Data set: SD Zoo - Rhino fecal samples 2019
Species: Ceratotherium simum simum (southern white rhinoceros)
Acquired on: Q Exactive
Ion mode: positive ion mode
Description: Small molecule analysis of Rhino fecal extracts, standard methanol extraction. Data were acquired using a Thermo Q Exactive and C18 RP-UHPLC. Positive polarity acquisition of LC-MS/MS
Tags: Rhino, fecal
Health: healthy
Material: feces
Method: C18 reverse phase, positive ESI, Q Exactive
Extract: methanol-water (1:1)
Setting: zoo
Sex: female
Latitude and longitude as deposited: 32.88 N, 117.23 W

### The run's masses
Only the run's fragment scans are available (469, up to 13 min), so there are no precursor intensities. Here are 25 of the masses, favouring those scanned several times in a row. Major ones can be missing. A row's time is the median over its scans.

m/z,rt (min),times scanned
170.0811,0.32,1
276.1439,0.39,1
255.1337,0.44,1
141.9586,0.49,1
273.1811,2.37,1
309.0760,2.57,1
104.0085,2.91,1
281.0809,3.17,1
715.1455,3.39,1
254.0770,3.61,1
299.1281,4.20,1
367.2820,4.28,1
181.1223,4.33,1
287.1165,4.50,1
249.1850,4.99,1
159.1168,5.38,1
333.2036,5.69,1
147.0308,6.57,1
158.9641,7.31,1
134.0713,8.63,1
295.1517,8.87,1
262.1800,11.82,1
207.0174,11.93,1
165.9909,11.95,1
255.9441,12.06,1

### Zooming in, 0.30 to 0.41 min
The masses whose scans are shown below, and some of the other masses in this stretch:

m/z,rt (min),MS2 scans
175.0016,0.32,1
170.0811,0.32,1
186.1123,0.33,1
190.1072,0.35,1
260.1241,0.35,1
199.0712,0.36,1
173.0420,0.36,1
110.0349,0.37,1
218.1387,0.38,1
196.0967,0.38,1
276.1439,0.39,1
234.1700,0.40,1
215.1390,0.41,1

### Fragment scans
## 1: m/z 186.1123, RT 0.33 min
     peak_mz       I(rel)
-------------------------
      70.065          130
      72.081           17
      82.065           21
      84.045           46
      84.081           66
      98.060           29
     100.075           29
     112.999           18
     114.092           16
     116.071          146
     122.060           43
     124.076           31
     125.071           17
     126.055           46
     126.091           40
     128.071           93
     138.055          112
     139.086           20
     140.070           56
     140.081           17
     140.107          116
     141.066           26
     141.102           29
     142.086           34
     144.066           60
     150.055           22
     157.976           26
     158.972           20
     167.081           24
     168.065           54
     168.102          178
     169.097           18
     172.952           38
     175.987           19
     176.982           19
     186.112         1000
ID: Composition C9H16NO3+; not identified further. Confidence 1.00.
Assigned peaks:
70.065 C4H8N+
72.081 C4H10N+
82.065 C5H8N+
84.045 C4H6NO+
84.081 C5H10N+
98.060 C5H8NO+ (loss of C4H8O2)
100.075 C5H10NO+ (loss of C4H6O2)
114.092 C6H12NO+ (loss of C3H4O2)
116.071 C5H10NO2+ (loss of C4H6O)
122.060 C7H8NO+
124.076 C7H10NO+ (loss of C2H6O2)
126.055 C6H8NO2+ (loss of C3H8O)
126.091 C7H12NO+ (loss of C2H4O2)
128.071 C6H10NO2+ (loss of C3H6O)
138.055 C7H8NO2+
140.070 C7H10NO2+ (loss of C2H6O)
140.107 C8H14NO+ (loss of CH2O2)
142.086 C7H12NO2+ (loss of C2H4O)
144.066 C6H10NO3+ (loss of C3H6)
168.102 C9H14NO2+ (loss of H2O)
186.112 C9H16NO3+ precursor

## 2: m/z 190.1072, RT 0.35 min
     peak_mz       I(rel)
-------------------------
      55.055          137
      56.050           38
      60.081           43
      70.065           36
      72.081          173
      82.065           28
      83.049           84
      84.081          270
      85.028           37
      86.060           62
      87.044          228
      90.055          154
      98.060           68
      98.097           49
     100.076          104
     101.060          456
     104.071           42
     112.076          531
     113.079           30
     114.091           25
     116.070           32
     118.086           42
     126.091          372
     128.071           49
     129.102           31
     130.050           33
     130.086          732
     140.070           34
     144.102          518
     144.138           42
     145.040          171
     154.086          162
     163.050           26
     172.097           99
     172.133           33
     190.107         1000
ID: Composition C8H16NO4+; not identified further. Confidence 1.00.
Assigned peaks:
55.055 C4H7+
56.050 C3H6N+
60.081 C3H10N+
70.065 C4H8N+
72.081 C4H10N+
83.049 C5H7O+
84.081 C5H10N+
85.028 C4H5O2+
86.060 C4H8NO+
87.044 C4H7O2+
90.055 C3H8NO2+
98.060 C5H8NO+ (loss of C3H8O3)
98.097 C6H12N+ (loss of C2H4O4)
100.076 C5H10NO+ (loss of C3H6O3)
101.060 C5H9O2+ (loss of C3H7NO2)
104.071 C4H10NO2+ (loss of C4H6O2)
112.076 C6H10NO+ (loss of C2H6O3)
116.070 C5H10NO2+ (loss of C3H6O2)
118.086 C5H12NO2+ (loss of C3H4O2)
126.091 C7H12NO+ (loss of CH2O2 + H2O)
128.071 C6H10NO2+ (loss of C2H6O2)
130.050 C5H8NO3+ (loss of C3H8O)
130.086 C6H12NO2+ (loss of C2H4O2)
140.070 C7H10NO2+
144.102 C7H14NO2+ (loss of CH2O2)
154.086 C8H12NO2+ (loss of 2 H2O)
172.097 C8H14NO3+ (loss of H2O)
190.107 C8H16NO4+ precursor

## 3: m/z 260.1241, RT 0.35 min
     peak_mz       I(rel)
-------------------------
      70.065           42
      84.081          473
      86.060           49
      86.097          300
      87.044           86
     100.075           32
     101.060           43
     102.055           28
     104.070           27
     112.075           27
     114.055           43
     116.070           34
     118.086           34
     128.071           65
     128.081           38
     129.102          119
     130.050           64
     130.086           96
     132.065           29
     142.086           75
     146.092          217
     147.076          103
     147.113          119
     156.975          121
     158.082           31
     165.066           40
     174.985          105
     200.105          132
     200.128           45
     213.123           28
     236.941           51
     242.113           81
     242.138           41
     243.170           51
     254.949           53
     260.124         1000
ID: C10H18N3O5+; most likely C10H17N3O5 as [M+H]+. No structure assigned. Confidence 0.85.
Assigned peaks:
70.065 C4H8N+
84.081 C5H10N+
86.060 C4H8NO+
86.097 C5H12N+
87.044 C4H7O2+
100.075 C5H10NO+
101.060 C5H9O2+
102.055 C4H8NO2+
104.070 C4H10NO2+
112.075 C6H10NO+
114.055 C5H8NO2+
116.070 C5H10NO2+
118.086 C5H12NO2+
128.071 C6H10NO2+
128.081 C5H10N3O+
129.102 C6H13N2O+
130.050 C5H8NO3+
130.086 C6H12NO2+
132.065 C5H10NO3+
142.086 C7H12NO2+
146.092 C5H12N3O2+
147.076 C5H11N2O3+
147.113 C6H15N2O2+
158.082 C7H12NO3+
165.066 C8H9N2O2+
260.124 C10H18N3O5+ precursor

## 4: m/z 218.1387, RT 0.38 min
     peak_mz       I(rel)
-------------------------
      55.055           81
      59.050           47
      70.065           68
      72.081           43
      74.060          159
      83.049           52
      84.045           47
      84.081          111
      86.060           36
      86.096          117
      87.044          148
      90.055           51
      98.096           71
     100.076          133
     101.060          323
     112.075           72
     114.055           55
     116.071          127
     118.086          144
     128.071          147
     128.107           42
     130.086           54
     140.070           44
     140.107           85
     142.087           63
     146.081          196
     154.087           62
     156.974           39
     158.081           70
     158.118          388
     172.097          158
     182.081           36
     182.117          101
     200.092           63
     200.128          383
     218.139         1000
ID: Composition C10H20NO4+; not identified further. Confidence 1.00.
Assigned peaks:
55.055 C4H7+
59.050 C3H7O+
70.065 C4H8N+
72.081 C4H10N+
74.060 C3H8NO+
83.049 C5H7O+
84.045 C4H6NO+
84.081 C5H10N+
86.060 C4H8NO+
86.096 C5H12N+
87.044 C4H7O2+
90.055 C3H8NO2+
98.096 C6H12N+
100.076 C5H10NO+
101.060 C5H9O2+
112.075 C6H10NO+
114.055 C5H8NO2+
116.071 C5H10NO2+
118.086 C5H12NO2+
128.071 C6H10NO2+ (loss of C4H10O2)
128.107 C7H14NO+ (loss of C3H6O3)
130.086 C6H12NO2+ (loss of C4H8O2)
140.070 C7H10NO2+
140.107 C8H14NO+ (loss of C2H6O3)
142.087 C7H12NO2+ (loss of C3H8O2)
146.081 C6H12NO3+ (loss of C4H8O)
154.087 C8H12NO2+
158.081 C7H12NO3+ (loss of C3H8O)
158.118 C8H16NO2+ (loss of C2H4O2)
172.097 C8H14NO3+ (loss of C2H6O)
182.117 C10H16NO2+ (loss of 2 H2O)
200.128 C10H18NO3+ (loss of H2O)
218.139 C10H20NO4+ precursor

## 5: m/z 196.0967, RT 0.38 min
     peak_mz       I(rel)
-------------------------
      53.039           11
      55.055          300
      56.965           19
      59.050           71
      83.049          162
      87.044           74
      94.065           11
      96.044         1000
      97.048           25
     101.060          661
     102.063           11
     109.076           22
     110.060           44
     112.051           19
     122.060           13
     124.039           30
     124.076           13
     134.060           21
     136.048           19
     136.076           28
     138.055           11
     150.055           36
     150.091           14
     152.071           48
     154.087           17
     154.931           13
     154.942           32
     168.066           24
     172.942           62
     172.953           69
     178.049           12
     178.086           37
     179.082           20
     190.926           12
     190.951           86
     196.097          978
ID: Composition C10H14NO3+; not identified further. Confidence 0.99.
Ranked candidates for C10H13NO3 [M+H]+:
5-(4-oxo-1-pyridinyl)pentanoic acid, O=C(O)CCCCn1ccc(=O)cc1 0.07
O=C([O-])CCCC[n+]1cccc(O)c1 (in silico) 0.03
not listed 0.90
Assigned peaks:
55.055 C4H7+
59.050 C3H7O+
83.049 C5H7O+
87.044 C4H7O2+
96.044 C5H6NO+
101.060 C5H9O2+ (loss of C5H5NO)
110.060 C6H8NO+ (loss of C4H6O2)
152.071 C8H10NO2+ (loss of C2H4O)
196.097 C10H14NO3+ precursor

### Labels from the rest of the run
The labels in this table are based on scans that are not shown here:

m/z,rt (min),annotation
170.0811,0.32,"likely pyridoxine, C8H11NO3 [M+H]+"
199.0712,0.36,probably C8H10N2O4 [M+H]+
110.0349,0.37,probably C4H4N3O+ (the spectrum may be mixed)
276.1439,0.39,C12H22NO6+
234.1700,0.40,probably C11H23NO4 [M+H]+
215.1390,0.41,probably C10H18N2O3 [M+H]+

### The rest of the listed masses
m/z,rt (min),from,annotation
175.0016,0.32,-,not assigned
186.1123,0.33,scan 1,C9H16NO3+
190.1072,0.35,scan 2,C8H16NO4+
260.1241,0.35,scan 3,probably C10H17N3O5 [M+H]+
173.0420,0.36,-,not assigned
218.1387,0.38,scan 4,C10H20NO4+
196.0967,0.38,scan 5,C10H14NO3+